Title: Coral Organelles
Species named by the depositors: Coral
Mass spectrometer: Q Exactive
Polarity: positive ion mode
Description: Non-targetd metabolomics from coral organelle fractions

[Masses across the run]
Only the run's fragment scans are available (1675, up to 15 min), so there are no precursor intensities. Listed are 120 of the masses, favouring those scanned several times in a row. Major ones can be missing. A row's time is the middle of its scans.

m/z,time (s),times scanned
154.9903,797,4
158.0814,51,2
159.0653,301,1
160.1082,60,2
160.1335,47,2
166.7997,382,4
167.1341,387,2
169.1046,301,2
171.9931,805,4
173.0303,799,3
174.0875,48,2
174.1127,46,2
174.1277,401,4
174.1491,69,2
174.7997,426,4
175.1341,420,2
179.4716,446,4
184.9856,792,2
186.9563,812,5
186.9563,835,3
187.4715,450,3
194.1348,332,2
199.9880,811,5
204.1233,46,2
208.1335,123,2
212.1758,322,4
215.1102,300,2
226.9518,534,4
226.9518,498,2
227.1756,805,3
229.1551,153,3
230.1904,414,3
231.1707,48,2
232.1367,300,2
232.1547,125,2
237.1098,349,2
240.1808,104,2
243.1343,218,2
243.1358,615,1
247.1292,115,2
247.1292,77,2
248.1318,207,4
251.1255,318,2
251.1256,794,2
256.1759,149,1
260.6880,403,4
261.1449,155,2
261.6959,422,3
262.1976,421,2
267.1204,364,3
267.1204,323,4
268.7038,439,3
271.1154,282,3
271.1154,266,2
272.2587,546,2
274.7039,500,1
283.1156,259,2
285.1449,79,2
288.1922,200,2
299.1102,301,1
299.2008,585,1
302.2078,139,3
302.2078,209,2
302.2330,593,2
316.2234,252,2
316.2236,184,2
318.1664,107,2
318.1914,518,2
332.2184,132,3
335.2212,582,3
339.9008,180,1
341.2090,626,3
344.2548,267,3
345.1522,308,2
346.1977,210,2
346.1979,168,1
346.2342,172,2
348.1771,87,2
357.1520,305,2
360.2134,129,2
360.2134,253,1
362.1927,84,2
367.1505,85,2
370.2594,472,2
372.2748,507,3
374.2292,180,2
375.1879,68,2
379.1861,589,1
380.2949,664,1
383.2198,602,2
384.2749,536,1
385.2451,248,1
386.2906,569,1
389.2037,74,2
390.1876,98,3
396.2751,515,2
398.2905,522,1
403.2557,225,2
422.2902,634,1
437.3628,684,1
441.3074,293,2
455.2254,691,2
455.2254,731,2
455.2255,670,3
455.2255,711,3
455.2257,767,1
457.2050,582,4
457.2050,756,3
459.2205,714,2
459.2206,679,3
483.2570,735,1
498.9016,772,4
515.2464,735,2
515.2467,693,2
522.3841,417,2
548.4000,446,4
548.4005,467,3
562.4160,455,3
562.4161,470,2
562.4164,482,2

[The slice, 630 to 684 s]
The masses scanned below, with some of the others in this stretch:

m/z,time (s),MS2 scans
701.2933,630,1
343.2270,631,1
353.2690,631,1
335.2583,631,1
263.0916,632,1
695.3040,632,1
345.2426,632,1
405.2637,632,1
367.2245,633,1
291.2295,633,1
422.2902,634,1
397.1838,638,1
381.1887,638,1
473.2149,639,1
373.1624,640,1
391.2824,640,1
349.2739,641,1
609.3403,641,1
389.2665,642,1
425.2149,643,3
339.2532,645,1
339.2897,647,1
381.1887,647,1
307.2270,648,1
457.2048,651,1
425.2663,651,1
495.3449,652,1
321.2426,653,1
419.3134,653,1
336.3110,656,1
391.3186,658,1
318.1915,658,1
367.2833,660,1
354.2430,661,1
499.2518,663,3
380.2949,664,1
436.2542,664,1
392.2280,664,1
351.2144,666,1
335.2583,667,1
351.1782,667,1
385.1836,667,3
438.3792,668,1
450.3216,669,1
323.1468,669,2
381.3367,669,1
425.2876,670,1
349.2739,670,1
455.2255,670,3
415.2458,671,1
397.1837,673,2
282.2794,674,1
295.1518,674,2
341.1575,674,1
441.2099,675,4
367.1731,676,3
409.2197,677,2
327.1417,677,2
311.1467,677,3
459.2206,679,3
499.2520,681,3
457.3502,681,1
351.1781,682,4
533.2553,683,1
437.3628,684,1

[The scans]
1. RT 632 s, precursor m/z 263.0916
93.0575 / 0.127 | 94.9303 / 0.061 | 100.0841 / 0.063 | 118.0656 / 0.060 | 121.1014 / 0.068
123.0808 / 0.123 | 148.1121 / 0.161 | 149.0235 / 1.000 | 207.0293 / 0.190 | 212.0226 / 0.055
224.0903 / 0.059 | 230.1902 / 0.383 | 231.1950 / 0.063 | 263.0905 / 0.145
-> Mass differences fit C4H8 to 207.0293. Fragments with one fitting formula: 123.0808 C8H11O+, 121.1014 C9H13+, 118.0656 C8H8N+. No confident formula. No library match.

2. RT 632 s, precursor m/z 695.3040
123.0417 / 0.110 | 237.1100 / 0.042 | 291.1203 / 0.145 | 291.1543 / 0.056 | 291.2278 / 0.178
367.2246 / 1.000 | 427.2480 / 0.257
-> Best ion formula, uncertain: C36H48NaO12+. A better scan would help confirm this. Confidence 0.70.

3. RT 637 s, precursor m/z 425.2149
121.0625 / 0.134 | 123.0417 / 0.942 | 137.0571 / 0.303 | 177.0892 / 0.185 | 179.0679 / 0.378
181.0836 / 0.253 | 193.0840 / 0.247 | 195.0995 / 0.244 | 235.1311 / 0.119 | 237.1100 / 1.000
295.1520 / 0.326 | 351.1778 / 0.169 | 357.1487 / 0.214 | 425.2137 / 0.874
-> Assigned ions: 237.1100 C11H18NaO4+, 179.0679 C8H12NaO3+, 123.0417 C5H8NaO2+. C20H34NaO8+; most likely C20H34O8 as [M+Na]+. No structure assigned. Confidence 0.92.

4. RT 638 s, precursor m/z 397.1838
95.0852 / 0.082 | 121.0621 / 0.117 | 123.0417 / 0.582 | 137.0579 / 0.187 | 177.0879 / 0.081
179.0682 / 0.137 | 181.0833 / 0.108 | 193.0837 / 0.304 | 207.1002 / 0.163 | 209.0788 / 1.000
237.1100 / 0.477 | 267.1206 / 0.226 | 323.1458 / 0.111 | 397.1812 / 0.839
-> Assigned product ions: 237.1100 C11H18NaO4+, 209.0788 C9H14NaO4+, 123.0417 C5H8NaO2+. C18H30NaO8+; most likely C18H30O8 as [M+Na]+. No structure assigned. Confidence 0.90.

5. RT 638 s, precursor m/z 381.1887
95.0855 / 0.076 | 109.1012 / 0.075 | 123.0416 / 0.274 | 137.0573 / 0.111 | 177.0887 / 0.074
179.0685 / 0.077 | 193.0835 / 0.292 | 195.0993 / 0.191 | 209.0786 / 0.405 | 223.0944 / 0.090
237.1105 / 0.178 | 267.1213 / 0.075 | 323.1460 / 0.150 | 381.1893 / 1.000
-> Assigned product ions: 323.1460 C15H24NaO6+, 237.1105 C11H18NaO4+, 209.0786 C9H14NaO4+, 195.0993 C9H16NaO3+, 193.0835 C9H14NaO3+, 123.0416 C5H8NaO2+. C18H30NaO7+; most likely C18H30O7 as [M+Na]+. No structure assigned. Confidence 0.95.

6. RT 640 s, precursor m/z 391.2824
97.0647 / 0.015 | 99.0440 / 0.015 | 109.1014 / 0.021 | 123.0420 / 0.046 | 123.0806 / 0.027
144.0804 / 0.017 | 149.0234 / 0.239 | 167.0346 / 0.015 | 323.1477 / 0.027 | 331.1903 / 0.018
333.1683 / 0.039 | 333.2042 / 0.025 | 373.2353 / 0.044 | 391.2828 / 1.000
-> Assigned ions: 333.2042 C18H30NaO4+, 123.0806 C8H11O+, 123.0420 C5H8NaO2+. Best ion formula, uncertain: C22H40NaO4+.

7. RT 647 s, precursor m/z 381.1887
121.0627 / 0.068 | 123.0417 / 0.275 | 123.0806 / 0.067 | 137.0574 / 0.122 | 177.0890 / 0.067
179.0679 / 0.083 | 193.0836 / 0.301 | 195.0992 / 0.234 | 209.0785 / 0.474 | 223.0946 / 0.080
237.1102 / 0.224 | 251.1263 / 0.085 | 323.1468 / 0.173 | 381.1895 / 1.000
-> Fragment formulas: 323.1468 C15H24NaO6+, 237.1102 C11H18NaO4+, 209.0785 C9H14NaO4+, 195.0992 C9H16NaO3+, 193.0836 C9H14NaO3+, 123.0417 C5H8NaO2+. C18H30NaO7+; most likely C18H30O7 as [M+Na]+. No structure assigned. Confidence 0.96.

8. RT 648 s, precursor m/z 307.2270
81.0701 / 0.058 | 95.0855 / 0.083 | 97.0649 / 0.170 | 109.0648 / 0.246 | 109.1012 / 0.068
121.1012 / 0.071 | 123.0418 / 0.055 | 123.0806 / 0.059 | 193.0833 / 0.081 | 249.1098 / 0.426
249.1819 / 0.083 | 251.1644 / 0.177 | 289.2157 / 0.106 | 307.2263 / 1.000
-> Mass differences fit H2O to 289.2157, C4H8 to 251.1644. Assigned product ions: 289.2157 C19H29O2+, 251.1644 C15H23O3+, 121.1012 C9H13+, 109.0648 C7H9O+, 97.0649 C6H9O+, 95.0855 C7H11+. Ion formula C19H31O3+; adduct and structure open. Confidence 0.98.

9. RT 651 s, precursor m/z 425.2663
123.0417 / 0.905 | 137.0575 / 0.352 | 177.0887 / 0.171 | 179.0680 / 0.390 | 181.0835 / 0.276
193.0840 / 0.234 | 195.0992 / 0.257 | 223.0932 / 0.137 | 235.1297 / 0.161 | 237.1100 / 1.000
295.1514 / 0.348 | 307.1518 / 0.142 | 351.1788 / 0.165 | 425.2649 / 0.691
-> Best ion formula, uncertain: C25H38NaO4+. Another ion of the same compound would help confirm this. Confidence 0.56.

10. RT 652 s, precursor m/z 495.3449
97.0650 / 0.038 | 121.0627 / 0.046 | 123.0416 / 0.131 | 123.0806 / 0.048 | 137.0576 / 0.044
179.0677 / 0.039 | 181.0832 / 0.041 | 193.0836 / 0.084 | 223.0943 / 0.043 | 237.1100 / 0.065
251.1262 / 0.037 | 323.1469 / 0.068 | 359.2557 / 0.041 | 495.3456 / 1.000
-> Fragments: 237.1100 C11H18NaO4+, 193.0836 C9H14NaO3+, 123.0806 C8H11O+, 123.0416 C5H8NaO2+. Best ion formula, uncertain: C30H48NaO4+. Confidence 0.63.

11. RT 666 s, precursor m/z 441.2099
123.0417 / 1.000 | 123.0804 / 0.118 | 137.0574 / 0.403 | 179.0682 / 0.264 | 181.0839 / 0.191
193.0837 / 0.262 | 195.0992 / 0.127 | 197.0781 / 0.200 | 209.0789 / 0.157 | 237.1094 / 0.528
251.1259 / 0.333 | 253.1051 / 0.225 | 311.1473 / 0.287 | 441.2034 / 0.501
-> Fragments with one fitting formula: 123.0804 C8H11O+. Tentative formulas, best first: C20H34NaO9+ 0.33. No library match.

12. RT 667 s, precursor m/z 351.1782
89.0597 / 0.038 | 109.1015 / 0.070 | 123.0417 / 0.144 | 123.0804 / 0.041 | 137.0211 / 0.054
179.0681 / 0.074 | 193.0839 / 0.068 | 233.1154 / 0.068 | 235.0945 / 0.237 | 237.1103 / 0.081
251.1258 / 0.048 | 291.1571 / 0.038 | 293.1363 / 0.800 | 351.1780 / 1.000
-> Peaks explained: 293.1363 C14H22NaO5+, 235.0945 C11H16NaO4+. C17H28NaO6+; most likely C17H28O6 as [M+Na]+. No structure assigned. Confidence 0.86.

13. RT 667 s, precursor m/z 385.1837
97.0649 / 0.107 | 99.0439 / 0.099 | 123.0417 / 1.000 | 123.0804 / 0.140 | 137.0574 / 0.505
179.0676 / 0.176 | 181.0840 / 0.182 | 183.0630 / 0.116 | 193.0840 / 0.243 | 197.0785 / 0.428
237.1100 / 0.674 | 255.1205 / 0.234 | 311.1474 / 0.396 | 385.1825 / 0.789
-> Assigned product ions: 237.1100 C11H18NaO4+, 137.0574 C6H10NaO2+, 123.0417 C5H8NaO2+. Best ion formula, uncertain: C17H30NaO8+. Confidence 0.62.

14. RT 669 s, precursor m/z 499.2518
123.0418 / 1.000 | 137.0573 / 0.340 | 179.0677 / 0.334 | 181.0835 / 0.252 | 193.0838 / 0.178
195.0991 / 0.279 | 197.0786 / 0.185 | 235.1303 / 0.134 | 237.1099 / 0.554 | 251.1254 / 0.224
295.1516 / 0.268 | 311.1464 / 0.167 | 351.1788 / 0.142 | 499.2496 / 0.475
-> Best ion formula, uncertain: C23H40NaO10+. A better scan would help confirm this. Confidence 0.73.

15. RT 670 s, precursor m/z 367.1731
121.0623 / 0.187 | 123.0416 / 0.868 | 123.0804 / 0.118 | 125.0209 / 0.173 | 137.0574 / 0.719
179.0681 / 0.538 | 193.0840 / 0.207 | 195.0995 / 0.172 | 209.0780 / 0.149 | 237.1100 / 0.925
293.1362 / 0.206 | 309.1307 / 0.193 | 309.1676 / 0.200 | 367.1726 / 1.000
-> Fragment formulas: 293.1362 C14H22NaO5+, 237.1100 C11H18NaO4+, 193.0840 C9H14NaO3+, 179.0681 C8H12NaO3+, 137.0574 C6H10NaO2+, 123.0416 C5H8NaO2+. C17H28NaO7+; most likely C17H28O7 as [M+Na]+. No structure assigned. Confidence 0.84.

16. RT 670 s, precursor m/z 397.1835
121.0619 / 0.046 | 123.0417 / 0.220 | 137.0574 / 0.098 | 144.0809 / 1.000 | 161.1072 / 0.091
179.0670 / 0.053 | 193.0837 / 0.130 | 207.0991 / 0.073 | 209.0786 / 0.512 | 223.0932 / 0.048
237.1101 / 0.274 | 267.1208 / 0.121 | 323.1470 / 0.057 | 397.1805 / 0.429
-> C18H30NaO8+; most likely C18H30O8 as [M+Na]+. No structure assigned. A better scan would help confirm this. Confidence 0.83.

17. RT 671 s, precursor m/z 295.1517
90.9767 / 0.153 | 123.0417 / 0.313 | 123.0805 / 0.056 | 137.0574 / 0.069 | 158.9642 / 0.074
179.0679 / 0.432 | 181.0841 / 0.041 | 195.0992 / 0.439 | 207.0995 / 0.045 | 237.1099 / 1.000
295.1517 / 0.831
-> Assigned ions: 237.1099 C11H18NaO4+, 195.0992 C9H16NaO3+, 179.0679 C8H12NaO3+. Best ion formula, uncertain: C14H24NaO5+. Confidence 0.58.

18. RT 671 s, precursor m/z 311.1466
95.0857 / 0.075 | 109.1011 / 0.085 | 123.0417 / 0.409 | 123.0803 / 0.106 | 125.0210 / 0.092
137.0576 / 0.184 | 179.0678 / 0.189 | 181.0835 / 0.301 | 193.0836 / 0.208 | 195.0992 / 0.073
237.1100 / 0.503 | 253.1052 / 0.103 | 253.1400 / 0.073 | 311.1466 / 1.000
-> C14H24NaO6+; most likely C14H24O6 as [M+Na]+. No structure assigned. Confidence 0.86.

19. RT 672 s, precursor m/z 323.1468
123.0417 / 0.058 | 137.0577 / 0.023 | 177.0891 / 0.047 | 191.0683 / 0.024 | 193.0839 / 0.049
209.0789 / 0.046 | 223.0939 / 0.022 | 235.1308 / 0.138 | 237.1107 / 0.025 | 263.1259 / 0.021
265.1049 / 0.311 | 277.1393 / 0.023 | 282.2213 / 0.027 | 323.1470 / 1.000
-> Mass differences fit C6H10O4 to 177.0891. Assigned ions: 265.1049 C12H18NaO5+, 235.1308 C12H20NaO3+, 209.0789 C9H14NaO4+, 193.0839 C9H14NaO3+, 177.0891 C9H14NaO2+, 123.0417 C5H8NaO2+. C15H24NaO6+; most likely C15H24O6 as [M+Na]+. No structure assigned. Confidence 0.88.

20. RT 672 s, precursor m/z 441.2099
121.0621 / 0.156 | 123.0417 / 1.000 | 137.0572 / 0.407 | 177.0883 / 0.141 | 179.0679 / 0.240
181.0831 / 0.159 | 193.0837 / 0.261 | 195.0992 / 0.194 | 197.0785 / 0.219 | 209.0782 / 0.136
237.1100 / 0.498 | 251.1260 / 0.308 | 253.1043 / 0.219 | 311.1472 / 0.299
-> Assigned product ions: 237.1100 C11H18NaO4+, 137.0572 C6H10NaO2+, 123.0417 C5H8NaO2+. C20H34NaO9+; most likely C20H34O9 as [M+Na]+. No structure assigned. Confidence 0.87.

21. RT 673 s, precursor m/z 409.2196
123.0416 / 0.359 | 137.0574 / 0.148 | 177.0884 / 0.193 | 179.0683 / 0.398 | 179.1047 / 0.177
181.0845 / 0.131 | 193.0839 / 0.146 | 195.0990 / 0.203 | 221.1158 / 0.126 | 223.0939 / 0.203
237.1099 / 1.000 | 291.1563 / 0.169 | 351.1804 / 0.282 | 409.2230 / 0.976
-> Tentative formulas, best first: C20H34NaO7+ 0.18. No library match.

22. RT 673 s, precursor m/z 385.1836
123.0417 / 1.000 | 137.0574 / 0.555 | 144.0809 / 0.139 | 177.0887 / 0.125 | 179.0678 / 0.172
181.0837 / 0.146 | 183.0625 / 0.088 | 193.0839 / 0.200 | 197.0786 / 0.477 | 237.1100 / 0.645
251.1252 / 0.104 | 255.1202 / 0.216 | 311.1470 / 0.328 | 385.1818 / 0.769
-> Fragment formulas: 237.1100 C11H18NaO4+, 123.0417 C5H8NaO2+. Best ion formula, uncertain: C17H30NaO8+. Confidence 0.62.

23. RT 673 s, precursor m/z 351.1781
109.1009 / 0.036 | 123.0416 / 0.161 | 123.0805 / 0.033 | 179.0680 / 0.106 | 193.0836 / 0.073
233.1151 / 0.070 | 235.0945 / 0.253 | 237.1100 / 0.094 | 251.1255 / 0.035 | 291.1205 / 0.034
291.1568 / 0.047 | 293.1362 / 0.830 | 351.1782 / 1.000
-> Assigned ions: 293.1362 C14H22NaO5+, 235.0945 C11H16NaO4+. C17H28NaO6+; most likely C17H28O6 as [M+Na]+. No structure assigned. Confidence 0.87.

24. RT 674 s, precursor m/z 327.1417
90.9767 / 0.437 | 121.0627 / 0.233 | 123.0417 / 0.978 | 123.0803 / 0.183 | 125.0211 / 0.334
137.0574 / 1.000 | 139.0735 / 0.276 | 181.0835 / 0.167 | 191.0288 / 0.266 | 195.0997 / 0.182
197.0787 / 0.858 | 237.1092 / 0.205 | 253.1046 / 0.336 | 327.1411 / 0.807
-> Mass differences fit C5H8O4 to 195.0997, C6H10O4 to 181.0835. Assigned product ions: 137.0574 C6H10NaO2+, 123.0417 C5H8NaO2+. C14H24NaO7+; most likely C14H24O7 as [M+Na]+. No structure assigned. Confidence 0.86.

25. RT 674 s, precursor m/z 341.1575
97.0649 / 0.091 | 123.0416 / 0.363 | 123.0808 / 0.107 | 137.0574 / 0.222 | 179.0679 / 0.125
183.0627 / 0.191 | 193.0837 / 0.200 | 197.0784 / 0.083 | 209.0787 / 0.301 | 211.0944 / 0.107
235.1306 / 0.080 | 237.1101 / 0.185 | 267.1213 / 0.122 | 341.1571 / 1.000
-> Assigned product ions: 237.1101 C11H18NaO4+, 209.0787 C9H14NaO4+, 193.0837 C9H14NaO3+, 183.0627 C7H12NaO4+, 137.0574 C6H10NaO2+, 123.0416 C5H8NaO2+. C15H26NaO7+; most likely C15H26O7 as [M+Na]+. No structure assigned. Confidence 0.75.

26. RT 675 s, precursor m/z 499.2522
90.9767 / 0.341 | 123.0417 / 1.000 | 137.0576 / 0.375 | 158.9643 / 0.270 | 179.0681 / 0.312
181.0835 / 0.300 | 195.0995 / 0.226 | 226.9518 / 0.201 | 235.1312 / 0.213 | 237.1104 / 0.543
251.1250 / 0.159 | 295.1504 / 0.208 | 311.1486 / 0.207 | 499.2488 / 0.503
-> Peaks explained: 237.1104 C11H18NaO4+, 179.0681 C8H12NaO3+, 137.0576 C6H10NaO2+, 123.0417 C5H8NaO2+. Best ion formula, uncertain: C23H40NaO10+. Confidence 0.75.

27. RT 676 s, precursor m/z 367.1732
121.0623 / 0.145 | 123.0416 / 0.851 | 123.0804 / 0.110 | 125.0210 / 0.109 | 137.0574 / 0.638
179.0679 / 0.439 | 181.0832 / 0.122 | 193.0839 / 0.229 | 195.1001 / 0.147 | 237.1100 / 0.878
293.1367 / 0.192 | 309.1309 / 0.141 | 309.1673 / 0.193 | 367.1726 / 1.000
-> Assigned product ions: 237.1100 C11H18NaO4+, 179.0679 C8H12NaO3+, 137.0574 C6H10NaO2+, 123.0416 C5H8NaO2+. C17H28NaO7+; most likely C17H28O7 as [M+Na]+. No structure assigned. Confidence 0.85.

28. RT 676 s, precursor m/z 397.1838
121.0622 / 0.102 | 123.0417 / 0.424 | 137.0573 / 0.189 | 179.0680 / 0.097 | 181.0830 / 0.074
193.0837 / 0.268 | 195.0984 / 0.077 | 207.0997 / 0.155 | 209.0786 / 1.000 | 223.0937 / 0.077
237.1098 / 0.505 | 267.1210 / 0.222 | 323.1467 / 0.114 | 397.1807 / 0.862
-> Tentative formulas, best first: C18H30NaO8+ 0.33. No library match.

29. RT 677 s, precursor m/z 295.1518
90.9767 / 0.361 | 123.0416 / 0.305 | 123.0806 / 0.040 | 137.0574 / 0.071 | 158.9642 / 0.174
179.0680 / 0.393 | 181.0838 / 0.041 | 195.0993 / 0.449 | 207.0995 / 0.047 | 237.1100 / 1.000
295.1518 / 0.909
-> Assigned ions: 237.1100 C11H18NaO4+, 195.0993 C9H16NaO3+, 179.0680 C8H12NaO3+. Best ion formula, uncertain: C14H24NaO5+. Confidence 0.58.

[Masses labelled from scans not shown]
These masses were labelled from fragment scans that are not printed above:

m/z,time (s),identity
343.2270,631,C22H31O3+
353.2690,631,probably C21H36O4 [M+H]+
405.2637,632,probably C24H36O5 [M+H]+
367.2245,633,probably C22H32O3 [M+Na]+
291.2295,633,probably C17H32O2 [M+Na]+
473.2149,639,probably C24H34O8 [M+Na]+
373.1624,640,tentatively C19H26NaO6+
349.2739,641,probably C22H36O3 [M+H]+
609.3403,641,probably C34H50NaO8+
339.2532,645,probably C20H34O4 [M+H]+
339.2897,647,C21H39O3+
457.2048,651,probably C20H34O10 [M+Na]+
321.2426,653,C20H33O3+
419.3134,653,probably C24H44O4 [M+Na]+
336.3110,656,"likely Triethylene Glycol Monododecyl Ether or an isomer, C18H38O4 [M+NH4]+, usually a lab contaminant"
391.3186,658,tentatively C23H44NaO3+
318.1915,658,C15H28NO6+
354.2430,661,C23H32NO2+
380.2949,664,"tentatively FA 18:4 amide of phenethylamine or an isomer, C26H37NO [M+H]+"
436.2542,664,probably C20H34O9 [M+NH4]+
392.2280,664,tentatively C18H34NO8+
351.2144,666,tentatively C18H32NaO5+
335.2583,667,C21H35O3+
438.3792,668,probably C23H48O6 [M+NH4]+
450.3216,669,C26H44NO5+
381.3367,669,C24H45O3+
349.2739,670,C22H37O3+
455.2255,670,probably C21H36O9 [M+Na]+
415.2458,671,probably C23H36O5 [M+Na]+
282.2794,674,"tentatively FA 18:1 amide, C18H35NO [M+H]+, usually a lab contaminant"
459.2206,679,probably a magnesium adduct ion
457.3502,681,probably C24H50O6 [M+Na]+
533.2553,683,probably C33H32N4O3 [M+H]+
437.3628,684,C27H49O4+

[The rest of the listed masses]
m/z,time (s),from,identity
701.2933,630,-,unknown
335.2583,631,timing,probably [M+H-H2O]+ of the molecule that gives 353.2690 (C21H36O4)
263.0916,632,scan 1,unknown
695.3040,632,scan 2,tentatively C36H48NaO12+
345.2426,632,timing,probably [M+H]+ of the molecule that gives 367.2245 (C22H32O3)
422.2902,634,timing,probably [M+NH4]+ of the molecule that gives 405.2637 (C24H36O5)
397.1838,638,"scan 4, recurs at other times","probably C18H30O8 [M+Na]+ (perhaps background, or a peak's tail)"
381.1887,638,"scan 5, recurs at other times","probably C18H30O7 [M+Na]+ (perhaps background, or a peak's tail)"
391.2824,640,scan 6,tentatively C22H40NaO4+
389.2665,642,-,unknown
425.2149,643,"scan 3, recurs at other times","probably C20H34O8 [M+Na]+ (perhaps background, or a peak's tail)"
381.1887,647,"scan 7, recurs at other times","probably C18H30O7 [M+Na]+ (perhaps background, or a peak's tail)"
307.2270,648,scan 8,C19H31O3+
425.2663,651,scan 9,tentatively C25H38NaO4+
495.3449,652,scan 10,tentatively C30H48NaO4+
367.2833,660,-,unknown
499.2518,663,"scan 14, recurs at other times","tentatively C23H40NaO10+ (perhaps background, or a peak's tail)"
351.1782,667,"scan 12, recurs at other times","probably C17H28O6 [M+Na]+ (perhaps background, or a peak's tail)"
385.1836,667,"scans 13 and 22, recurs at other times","tentatively C17H30NaO8+ (perhaps background, or a peak's tail)"
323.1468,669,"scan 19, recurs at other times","probably C15H24O6 [M+Na]+ (perhaps background, or a peak's tail)"
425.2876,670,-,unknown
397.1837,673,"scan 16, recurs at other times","probably C18H30O8 [M+Na]+ (perhaps background, or a peak's tail)"
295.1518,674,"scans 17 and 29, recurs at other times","tentatively C14H24NaO5+ (perhaps background, or a peak's tail)"
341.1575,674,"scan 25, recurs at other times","probably C15H26O7 [M+Na]+ (perhaps background, or a peak's tail)"
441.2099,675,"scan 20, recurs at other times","probably C20H34O9 [M+Na]+ (perhaps background, or a peak's tail)"
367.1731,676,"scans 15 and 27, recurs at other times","probably C17H28O7 [M+Na]+ (perhaps background, or a peak's tail)"
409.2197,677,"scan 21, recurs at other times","unknown (perhaps background, or a peak's tail)"
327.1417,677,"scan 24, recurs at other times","probably C14H24O7 [M+Na]+ (perhaps background, or a peak's tail)"
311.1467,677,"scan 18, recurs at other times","probably C14H24O6 [M+Na]+ (perhaps background, or a peak's tail)"
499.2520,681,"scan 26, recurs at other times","tentatively C23H40NaO10+ (perhaps background, or a peak's tail)"
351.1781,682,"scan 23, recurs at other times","probably C17H28O6 [M+Na]+ (perhaps background, or a peak's tail)"

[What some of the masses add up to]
- At 631 s, 2 masses probably come from one molecule, C21H36O4: 353.2690 [M+H]+ and 335.2583 [M+H-H2O]+.
- At 632 s, 2 masses probably come from one molecule, C24H36O5: 405.2637 [M+H]+ and 422.2902 [M+NH4]+.
- At 633 s, 2 masses probably come from one molecule, C22H32O3: 367.2245 [M+Na]+ and 345.2426 [M+H]+.